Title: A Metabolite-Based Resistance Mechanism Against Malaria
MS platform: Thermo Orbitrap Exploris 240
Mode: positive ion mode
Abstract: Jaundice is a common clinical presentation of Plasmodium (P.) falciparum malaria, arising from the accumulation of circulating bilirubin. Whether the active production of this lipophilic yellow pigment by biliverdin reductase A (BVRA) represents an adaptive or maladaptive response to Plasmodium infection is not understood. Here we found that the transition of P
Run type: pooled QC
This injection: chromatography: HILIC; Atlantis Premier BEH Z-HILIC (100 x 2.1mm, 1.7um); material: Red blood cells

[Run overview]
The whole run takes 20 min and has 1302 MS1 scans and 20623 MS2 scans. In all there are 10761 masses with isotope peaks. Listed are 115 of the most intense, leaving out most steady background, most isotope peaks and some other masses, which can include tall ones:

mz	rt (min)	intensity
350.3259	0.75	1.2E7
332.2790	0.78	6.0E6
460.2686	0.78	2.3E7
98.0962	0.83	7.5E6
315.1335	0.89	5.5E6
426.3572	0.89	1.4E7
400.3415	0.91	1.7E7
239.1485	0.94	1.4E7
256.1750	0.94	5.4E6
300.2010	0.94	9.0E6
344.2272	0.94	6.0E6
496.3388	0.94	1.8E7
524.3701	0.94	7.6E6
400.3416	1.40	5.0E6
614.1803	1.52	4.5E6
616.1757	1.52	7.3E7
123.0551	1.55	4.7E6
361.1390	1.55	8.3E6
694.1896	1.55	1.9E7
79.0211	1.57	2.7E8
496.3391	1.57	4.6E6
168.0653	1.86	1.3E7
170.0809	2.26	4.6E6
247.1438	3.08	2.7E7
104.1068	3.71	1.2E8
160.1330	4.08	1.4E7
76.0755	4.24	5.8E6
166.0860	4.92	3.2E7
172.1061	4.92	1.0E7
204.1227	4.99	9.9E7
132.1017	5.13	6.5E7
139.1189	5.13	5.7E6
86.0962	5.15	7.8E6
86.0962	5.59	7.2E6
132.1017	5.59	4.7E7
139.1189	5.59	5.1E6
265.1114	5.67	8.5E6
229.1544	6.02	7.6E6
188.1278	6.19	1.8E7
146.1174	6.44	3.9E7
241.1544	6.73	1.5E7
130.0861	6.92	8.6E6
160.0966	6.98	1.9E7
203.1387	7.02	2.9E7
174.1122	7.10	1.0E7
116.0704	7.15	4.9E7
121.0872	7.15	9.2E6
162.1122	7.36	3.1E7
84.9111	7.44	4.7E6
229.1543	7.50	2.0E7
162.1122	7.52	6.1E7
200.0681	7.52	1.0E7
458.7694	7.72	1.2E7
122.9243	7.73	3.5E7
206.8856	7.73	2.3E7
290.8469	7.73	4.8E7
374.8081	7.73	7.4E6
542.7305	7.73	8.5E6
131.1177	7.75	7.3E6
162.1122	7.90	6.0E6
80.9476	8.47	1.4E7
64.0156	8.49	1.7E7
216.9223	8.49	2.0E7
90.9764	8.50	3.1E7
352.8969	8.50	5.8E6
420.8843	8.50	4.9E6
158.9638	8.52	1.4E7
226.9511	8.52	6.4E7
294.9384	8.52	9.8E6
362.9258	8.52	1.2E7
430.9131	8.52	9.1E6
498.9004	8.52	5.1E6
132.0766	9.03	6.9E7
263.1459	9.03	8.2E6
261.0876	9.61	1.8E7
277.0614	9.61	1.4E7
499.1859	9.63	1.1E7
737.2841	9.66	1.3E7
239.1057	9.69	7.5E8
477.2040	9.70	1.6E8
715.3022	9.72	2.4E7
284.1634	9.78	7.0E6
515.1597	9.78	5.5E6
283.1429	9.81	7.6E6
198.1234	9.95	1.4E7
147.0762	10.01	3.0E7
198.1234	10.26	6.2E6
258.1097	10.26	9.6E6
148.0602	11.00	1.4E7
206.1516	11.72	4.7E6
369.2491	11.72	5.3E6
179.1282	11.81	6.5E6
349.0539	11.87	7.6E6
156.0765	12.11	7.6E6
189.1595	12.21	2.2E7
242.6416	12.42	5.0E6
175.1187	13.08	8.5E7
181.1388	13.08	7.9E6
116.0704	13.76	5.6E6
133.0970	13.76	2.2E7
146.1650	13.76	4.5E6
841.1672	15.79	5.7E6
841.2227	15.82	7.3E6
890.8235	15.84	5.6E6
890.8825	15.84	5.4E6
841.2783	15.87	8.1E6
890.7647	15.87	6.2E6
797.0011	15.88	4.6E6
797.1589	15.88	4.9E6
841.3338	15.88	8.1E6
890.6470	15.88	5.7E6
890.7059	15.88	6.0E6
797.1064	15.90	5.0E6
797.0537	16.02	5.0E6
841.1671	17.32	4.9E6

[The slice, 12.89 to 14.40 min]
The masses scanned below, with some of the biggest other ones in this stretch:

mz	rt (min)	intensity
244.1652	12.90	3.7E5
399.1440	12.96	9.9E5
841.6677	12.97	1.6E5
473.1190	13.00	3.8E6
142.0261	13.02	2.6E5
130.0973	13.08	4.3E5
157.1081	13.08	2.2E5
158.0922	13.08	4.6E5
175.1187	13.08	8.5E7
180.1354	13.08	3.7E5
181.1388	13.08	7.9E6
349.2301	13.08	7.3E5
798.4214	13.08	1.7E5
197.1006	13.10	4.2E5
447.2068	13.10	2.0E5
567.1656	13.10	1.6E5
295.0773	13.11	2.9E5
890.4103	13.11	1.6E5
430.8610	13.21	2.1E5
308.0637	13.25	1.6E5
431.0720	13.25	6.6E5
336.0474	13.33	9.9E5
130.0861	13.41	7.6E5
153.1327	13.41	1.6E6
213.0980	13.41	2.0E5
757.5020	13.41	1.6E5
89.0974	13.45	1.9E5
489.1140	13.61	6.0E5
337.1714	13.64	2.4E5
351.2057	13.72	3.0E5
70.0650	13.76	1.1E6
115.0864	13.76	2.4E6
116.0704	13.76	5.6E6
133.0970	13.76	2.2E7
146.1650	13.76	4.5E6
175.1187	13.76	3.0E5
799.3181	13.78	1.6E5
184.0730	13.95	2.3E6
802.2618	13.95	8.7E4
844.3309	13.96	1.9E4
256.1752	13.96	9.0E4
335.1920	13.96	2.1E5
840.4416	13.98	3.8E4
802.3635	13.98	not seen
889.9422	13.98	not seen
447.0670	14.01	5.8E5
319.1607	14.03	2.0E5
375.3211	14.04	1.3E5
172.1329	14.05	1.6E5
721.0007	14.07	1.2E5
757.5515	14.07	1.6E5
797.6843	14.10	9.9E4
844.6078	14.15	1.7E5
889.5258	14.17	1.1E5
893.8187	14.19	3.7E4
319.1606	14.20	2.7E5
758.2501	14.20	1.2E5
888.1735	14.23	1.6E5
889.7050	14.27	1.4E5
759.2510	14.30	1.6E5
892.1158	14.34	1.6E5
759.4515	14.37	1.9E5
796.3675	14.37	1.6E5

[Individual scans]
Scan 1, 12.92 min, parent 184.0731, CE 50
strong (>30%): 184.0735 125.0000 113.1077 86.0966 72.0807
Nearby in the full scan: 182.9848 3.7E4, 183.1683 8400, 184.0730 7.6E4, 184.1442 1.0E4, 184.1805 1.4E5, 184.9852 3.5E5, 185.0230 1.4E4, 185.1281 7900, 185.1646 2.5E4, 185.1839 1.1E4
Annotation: The ion is C5H15NO4P+. Class: Organic phosphoric acids and derivatives.
Assigned peaks:
184.0735 C5H15NO4P+ (precursor)
125.0000 C2H6O4P+ (C3H9N lost)
86.0966 C5H12N+ (H3PO4 lost)
72.0807 C4H10N+ (CH5O4P lost)

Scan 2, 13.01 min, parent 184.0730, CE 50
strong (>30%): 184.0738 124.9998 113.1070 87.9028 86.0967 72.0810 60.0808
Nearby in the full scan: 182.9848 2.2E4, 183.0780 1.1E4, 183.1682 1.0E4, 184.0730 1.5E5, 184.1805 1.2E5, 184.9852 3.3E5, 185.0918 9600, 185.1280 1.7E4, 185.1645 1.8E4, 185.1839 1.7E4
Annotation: The ion is C5H15NO4P+.
Assigned peaks:
184.0738 C5H15NO4P+ (precursor)
124.9998 C2H6O4P+ (C3H9N lost)
86.0967 C5H12N+ (H3PO4 lost)
72.0810 C4H10N+ (CH5O4P lost)
60.0808 C3H10N+ (C2H5O4P lost)

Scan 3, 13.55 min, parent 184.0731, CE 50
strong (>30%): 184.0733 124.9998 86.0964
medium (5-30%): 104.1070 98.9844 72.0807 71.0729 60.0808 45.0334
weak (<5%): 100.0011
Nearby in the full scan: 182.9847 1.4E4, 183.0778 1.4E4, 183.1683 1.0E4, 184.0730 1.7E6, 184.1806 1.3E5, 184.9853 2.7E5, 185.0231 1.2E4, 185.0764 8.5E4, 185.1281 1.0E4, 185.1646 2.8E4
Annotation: The ion is C5H15NO4P+. Possibly formed in the source.
Assigned peaks:
184.0733 C5H15NO4P+ (precursor)
124.9998 C2H6O4P+ (C3H9N lost)
104.1070 C5H14NO+ (HPO3 lost)
98.9844 H4O4P+ (C5H11N lost)
86.0964 C5H12N+ (H3PO4 lost)
72.0807 C4H10N+ (CH5O4P lost)
60.0808 C3H10N+ (C2H5O4P lost)
45.0334 C2H5O+ (C3H10NO3P lost)

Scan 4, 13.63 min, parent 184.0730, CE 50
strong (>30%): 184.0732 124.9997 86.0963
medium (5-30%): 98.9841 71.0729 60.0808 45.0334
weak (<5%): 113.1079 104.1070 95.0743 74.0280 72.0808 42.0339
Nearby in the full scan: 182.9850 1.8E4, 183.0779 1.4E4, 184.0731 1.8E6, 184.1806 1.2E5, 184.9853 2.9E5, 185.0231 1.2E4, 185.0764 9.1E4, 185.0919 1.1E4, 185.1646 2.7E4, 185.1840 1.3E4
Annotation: The ion is C5H15NO4P+. Possibly formed in the source.
Assigned peaks:
184.0732 C5H15NO4P+ (precursor)
124.9997 C2H6O4P+ (C3H9N lost)
104.1070 C5H14NO+ (HPO3 lost)
98.9841 H4O4P+ (C5H11N lost)
86.0963 C5H12N+ (H3PO4 lost)
72.0808 C4H10N+ (CH5O4P lost)
60.0808 C3H10N+ (C2H5O4P lost)
45.0334 C2H5O+ (C3H10NO3P lost)

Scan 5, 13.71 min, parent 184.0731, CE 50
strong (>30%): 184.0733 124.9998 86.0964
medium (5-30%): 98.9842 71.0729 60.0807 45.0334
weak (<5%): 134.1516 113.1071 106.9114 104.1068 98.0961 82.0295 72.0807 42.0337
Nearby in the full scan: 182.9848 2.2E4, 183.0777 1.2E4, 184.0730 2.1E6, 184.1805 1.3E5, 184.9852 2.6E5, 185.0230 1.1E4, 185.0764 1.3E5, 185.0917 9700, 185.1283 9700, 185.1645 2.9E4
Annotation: The ion is C5H15NO4P+. Possibly formed in the source.
Assigned peaks:
184.0733 C5H15NO4P+ (precursor)
124.9998 C2H6O4P+ (C3H9N lost)
98.9842 H4O4P+ (C5H11N lost)
86.0964 C5H12N+ (H3PO4 lost)
72.0807 C4H10N+ (CH5O4P lost)
60.0807 C3H10N+ (C2H5O4P lost)
45.0334 C2H5O+ (C3H10NO3P lost)

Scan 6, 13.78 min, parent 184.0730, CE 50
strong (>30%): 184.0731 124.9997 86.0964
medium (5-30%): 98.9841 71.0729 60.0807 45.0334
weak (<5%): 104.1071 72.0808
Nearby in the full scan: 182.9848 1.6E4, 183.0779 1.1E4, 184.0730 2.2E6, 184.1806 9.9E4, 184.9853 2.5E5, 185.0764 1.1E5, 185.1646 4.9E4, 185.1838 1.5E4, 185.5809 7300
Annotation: The ion is C5H15NO4P+.
Assigned peaks:
184.0731 C5H15NO4P+ (precursor)
124.9997 C2H6O4P+ (C3H9N lost)
104.1071 C5H14NO+ (HPO3 lost)
98.9841 H4O4P+ (C5H11N lost)
86.0964 C5H12N+ (H3PO4 lost)
60.0807 C3H10N+ (C2H5O4P lost)
45.0334 C2H5O+ (C3H10NO3P lost)

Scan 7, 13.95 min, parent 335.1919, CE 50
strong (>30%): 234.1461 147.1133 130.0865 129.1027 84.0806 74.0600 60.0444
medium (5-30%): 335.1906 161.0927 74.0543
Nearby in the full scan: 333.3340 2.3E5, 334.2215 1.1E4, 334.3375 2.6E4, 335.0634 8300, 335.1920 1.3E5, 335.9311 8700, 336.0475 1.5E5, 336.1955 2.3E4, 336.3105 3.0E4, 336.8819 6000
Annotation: C13H27N4O6+; most likely C13H26N4O6 as [M+H]+. No structure assigned. Class: Polypeptides.
Candidates for C13H26N4O6 [M+H]+, with the chance of each:
Thr-Ser-Lys, CC(O)C(N)C(=O)NC(CO)C(=O)NC(CCCCN)C(=O)O, p=0.46
not listed, p=0.54
Assigned peaks:
335.1906 C13H27N4O6+ (precursor)
161.0927 C6H13N2O3+ (C7H14N2O3 lost)
147.1133 C6H15N2O2+ (C7H12N2O4 lost)
130.0865 C6H12NO2+
129.1027 C6H13N2O+
84.0806 C5H10N+
74.0600 C3H8NO+
60.0444 C2H6NO+

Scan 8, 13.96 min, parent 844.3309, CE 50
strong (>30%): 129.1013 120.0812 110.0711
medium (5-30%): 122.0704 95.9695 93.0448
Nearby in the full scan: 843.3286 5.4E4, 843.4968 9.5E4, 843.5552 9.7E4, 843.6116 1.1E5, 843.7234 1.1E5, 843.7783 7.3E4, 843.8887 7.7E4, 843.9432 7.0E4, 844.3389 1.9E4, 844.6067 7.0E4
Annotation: By mass alone: 110.0711 C5H8N3+, 93.0448 C5H5N2+. Often a marker: 110.0711 (histidine immonium); isomers are possible. The spectrum may be mixed.

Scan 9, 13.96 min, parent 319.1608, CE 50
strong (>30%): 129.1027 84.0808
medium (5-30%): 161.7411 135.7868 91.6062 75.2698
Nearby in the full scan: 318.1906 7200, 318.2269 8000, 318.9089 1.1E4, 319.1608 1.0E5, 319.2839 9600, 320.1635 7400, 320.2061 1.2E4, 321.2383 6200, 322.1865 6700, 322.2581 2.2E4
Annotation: C12H23N4O6+; most likely C12H22N4O6 as [M+H]+. No structure assigned.
Candidates for C12H22N4O6 [M+H]+, with the chance of each:
glycylaspartyllysine, NCCCCC(NC(=O)C(CC(=O)O)NC(=O)CN)C(=O)O, p=0.09
aspartylglycyllysine, NCCCCC(NC(=O)CNC(=O)C(N)CC(=O)O)C(=O)O, p=0.04
not listed, p=0.87
Assigned peaks:
129.1027 C6H13N2O+ (C6H10N2O5 lost)
84.0808 C5H10N+

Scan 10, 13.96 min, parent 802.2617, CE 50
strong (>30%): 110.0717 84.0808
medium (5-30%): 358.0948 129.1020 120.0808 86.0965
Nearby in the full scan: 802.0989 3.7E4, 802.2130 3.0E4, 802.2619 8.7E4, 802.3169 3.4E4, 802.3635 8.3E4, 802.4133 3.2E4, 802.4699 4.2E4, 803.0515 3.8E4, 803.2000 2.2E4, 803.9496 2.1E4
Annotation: By mass alone: 129.1020 C6H13N2O+, 120.0808 C8H10N+, 110.0717 C5H8N3+, 86.0965 C5H12N+, 84.0808 C5H10N+. Often a marker: 120.0808 (phenylalanine immonium), 110.0717 (histidine immonium), 86.0965 (leucine or isoleucine immonium); isomers are possible. The spectrum may be mixed.

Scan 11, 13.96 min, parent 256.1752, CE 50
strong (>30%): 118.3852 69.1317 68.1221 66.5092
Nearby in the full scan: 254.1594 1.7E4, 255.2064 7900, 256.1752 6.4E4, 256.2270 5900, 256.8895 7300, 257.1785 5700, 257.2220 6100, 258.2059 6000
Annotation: The ion is C10H26NO6+. This ion alone may not settle the call. Much of the strong signal is not assigned to this ion.

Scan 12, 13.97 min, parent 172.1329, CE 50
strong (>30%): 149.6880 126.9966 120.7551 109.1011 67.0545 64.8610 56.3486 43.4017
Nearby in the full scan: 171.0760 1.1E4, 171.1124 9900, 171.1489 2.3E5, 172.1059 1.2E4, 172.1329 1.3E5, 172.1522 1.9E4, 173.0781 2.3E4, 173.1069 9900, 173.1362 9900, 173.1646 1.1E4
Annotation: The ion is C9H18NO2+. Much of the strong signal is not assigned to this ion.

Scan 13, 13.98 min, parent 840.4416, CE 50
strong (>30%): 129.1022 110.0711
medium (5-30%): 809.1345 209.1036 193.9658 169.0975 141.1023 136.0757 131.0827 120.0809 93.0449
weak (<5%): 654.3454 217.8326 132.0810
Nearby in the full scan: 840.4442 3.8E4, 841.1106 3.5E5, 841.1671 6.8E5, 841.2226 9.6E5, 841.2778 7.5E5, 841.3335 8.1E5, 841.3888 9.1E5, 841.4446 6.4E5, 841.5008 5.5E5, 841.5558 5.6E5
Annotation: By mass alone: 169.0975 C8H13N2O2+, 141.1023 C7H13N2O+, 136.0757 C8H10NO+, 129.1022 C6H13N2O+, 120.0809 C8H10N+, 110.0711 C5H8N3+, 93.0449 C5H5N2+. Often a marker: 120.0809 (phenylalanine immonium), 110.0711 (histidine immonium); isomers are possible. The spectrum may be mixed.

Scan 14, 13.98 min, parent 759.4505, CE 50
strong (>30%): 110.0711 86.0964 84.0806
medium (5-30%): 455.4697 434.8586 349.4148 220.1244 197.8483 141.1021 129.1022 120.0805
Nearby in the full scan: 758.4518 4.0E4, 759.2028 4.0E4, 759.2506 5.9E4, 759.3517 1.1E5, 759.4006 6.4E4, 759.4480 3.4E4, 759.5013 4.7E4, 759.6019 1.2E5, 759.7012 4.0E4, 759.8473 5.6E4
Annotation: By mass alone: 141.1021 C7H13N2O+, 129.1022 C6H13N2O+, 120.0805 C8H10N+, 110.0711 C5H8N3+, 86.0964 C5H12N+, 84.0806 C5H10N+. Often a marker: 120.0805 (phenylalanine immonium), 110.0711 (histidine immonium), 86.0964 (leucine or isoleucine immonium); isomers are possible. The spectrum may be mixed.

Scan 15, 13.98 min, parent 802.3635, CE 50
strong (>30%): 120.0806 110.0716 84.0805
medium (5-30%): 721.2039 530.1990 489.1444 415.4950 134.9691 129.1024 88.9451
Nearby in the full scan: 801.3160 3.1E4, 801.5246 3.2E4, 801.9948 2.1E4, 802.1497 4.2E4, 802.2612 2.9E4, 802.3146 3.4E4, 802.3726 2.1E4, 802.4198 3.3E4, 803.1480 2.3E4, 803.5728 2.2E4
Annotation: By mass alone: 129.1024 C6H13N2O+, 120.0806 C8H10N+, 110.0716 C5H8N3+, 84.0805 C5H10N+. Often a marker: 120.0806 (phenylalanine immonium), 110.0716 (histidine immonium), 84.0805 (lysine or pipecolate immonium); isomers are possible.

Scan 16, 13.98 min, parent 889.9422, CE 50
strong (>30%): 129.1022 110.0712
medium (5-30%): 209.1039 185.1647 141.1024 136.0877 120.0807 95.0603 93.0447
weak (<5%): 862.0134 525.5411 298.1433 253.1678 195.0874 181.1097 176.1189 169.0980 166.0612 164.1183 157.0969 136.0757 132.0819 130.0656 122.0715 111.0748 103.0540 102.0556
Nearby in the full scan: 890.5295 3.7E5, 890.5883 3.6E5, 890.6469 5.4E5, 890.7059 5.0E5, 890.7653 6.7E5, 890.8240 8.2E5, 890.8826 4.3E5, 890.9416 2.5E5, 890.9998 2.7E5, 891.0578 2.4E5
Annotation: By mass alone: 141.1024 C7H13N2O+, 129.1022 C6H13N2O+, 120.0807 C8H10N+, 110.0712 C5H8N3+, 95.0603 C5H7N2+, 93.0447 C5H5N2+. Often a marker: 120.0807 (phenylalanine immonium), 110.0712 (histidine immonium); isomers are possible.

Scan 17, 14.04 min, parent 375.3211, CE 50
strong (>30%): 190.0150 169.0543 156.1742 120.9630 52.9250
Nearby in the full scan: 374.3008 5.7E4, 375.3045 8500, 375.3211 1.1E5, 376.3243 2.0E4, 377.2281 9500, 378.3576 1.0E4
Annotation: Tentative composition C20H43N2O4+. Much of the strong signal is not assigned to this ion.

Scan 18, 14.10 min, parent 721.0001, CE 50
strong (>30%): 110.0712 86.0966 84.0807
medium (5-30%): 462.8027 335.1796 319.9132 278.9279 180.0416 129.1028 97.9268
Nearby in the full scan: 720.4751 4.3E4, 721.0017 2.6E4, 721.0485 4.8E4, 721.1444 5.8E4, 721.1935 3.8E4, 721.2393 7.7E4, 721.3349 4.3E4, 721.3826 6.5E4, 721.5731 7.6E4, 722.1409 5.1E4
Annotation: By mass alone: 110.0712 C5H8N3+, 86.0966 C5H12N+, 84.0807 C5H10N+. Often a marker: 110.0712 (histidine immonium), 86.0966 (leucine or isoleucine immonium), 84.0807 (lysine or pipecolate immonium); isomers are possible. The spectrum may be mixed.

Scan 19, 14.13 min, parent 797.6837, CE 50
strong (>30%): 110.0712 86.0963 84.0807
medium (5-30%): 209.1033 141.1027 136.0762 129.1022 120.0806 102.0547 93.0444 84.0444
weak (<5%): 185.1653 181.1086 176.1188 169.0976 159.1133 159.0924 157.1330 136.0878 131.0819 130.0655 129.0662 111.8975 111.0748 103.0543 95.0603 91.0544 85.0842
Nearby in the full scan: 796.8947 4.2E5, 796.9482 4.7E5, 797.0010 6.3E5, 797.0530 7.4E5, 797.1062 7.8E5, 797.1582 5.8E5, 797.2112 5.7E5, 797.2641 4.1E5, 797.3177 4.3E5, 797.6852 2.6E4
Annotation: By mass alone: 129.1022 C6H13N2O+, 120.0806 C8H10N+, 110.0712 C5H8N3+, 102.0547 C4H8NO2+, 93.0444 C5H5N2+, 86.0963 C5H12N+, 84.0807 C5H10N+, 84.0444 C4H6NO+. Often a marker: 120.0806 (phenylalanine immonium), 110.0712 (histidine immonium), 86.0963 (leucine or isoleucine immonium); isomers are possible. The spectrum may be mixed.

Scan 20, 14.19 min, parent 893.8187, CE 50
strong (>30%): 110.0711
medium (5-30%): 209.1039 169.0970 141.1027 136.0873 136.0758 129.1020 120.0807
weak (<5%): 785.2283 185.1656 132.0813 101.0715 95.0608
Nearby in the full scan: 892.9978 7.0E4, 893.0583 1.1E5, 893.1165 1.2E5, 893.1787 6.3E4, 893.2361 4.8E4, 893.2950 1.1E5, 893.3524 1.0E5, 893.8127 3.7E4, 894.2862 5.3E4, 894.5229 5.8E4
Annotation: By mass alone: 169.0970 C8H13N2O2+, 136.0758 C8H10NO+, 129.1020 C6H13N2O+, 120.0807 C8H10N+, 110.0711 C5H8N3+. Often a marker: 120.0807 (phenylalanine immonium), 110.0711 (histidine immonium); isomers are possible. The spectrum may be mixed.

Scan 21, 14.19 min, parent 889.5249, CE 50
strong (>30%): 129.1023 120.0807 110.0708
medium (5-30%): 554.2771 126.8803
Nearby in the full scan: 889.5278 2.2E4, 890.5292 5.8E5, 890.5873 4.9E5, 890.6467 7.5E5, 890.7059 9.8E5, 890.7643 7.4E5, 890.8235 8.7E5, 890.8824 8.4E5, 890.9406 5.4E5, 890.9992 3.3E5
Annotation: By mass alone: 129.1023 C6H13N2O+, 120.0807 C8H10N+, 110.0708 C5H8N3+. Often a marker: 120.0807 (phenylalanine immonium), 110.0708 (histidine immonium); isomers are possible. The spectrum may be mixed.

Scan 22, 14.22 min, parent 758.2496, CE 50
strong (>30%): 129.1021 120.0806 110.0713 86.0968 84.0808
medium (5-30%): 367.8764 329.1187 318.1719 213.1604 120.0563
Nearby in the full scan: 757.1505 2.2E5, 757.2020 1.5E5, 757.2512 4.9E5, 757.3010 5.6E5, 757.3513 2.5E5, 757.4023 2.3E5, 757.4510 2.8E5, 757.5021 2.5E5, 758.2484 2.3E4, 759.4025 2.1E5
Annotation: By mass alone: 129.1021 C6H13N2O+, 120.0806 C8H10N+, 110.0713 C5H8N3+, 86.0968 C5H12N+, 84.0808 C5H10N+. Often a marker: 120.0806 (phenylalanine immonium), 110.0713 (histidine immonium), 86.0968 (leucine or isoleucine immonium); isomers are possible. The spectrum may be mixed.

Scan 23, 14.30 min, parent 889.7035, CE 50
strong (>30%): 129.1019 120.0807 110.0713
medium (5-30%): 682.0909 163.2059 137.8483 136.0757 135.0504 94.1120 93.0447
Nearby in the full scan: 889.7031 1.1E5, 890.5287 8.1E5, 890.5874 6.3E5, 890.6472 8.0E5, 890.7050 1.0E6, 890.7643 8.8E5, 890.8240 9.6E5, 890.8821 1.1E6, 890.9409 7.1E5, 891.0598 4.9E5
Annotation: By mass alone: 136.0757 C8H10NO+, 129.1019 C6H13N2O+, 120.0807 C8H10N+, 110.0713 C5H8N3+, 93.0447 C5H5N2+. Often a marker: 120.0807 (phenylalanine immonium), 110.0713 (histidine immonium); isomers are possible. The spectrum may be mixed.

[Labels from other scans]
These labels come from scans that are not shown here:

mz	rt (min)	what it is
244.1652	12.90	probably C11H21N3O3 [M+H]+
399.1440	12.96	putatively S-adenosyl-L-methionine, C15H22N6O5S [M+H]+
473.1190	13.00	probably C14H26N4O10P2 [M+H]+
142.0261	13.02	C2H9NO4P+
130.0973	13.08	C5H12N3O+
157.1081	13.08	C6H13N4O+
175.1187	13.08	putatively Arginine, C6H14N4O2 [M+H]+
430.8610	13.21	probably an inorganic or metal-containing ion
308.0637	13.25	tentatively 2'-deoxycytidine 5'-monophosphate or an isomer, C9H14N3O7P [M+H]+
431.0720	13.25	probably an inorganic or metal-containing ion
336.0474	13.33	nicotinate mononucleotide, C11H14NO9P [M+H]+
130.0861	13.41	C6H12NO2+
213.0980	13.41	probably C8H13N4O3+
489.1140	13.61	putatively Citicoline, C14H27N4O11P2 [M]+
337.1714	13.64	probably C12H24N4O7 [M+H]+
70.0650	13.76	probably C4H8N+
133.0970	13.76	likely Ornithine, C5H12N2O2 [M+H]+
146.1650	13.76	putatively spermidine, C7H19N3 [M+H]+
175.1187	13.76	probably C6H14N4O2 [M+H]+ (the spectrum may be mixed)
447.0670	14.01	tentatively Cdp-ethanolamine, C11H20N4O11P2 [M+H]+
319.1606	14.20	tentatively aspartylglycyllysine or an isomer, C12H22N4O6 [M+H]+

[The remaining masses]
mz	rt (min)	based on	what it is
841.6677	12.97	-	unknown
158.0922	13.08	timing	probably [M+H-NH3]+ of the molecule that gives 175.1187 (putatively Arginine)
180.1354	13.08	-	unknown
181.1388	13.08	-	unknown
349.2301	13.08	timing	probably [2M+H]+ of the molecule that gives 175.1187 (putatively Arginine)
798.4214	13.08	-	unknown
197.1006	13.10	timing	probably [M+Na]+ of the molecule that gives 175.1187 (putatively Arginine)
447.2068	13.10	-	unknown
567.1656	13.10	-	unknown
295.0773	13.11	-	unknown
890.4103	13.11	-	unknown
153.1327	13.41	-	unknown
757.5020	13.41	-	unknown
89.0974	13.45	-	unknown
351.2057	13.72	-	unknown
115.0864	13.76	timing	probably [M+H-H2O]+ of the molecule that gives 133.0970 (likely Ornithine)
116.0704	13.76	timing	probably [M+H-NH3]+ of the molecule that gives 133.0970 (likely Ornithine)
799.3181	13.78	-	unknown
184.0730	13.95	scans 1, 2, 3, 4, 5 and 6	C5H15NO4P+
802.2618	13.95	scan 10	unknown
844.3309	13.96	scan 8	unknown
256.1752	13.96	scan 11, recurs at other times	probably C10H26NO6+ (the spectrum may be mixed) (perhaps background, or a peak's tail)
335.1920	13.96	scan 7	probably C13H26N4O6 [M+H]+
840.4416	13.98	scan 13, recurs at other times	unknown (perhaps background, or a peak's tail)
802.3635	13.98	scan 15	unknown
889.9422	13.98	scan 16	unknown
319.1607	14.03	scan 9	probably C12H22N4O6 [M+H]+
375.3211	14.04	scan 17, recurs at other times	tentatively C20H43N2O4+ (the spectrum may be mixed) (perhaps background, or a peak's tail)
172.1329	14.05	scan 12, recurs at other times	probably C9H18NO2+ (the spectrum may be mixed) (perhaps background, or a peak's tail)
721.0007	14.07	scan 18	unknown
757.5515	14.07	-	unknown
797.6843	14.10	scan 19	unknown
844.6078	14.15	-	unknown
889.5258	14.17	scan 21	unknown
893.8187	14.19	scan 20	unknown
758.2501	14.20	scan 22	unknown
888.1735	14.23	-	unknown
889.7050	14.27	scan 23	unknown
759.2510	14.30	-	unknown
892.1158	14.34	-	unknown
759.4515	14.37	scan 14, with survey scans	probably an isotope peak of 757.4514
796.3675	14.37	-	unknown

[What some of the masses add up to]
- At 13.08 min, 4 masses probably come from one molecule, putatively Arginine (C6H14N4O2): 175.1187 [M+H]+, 197.1006 [M+Na]+, 349.2301 [2M+H]+ and 158.0922 [M+H-NH3]+.
- At 13.76 min, 3 masses probably come from one molecule, likely Ornithine (C5H12N2O2): 133.0970 [M+H]+, 115.0864 [M+H-H2O]+ and 116.0704 [M+H-NH3]+.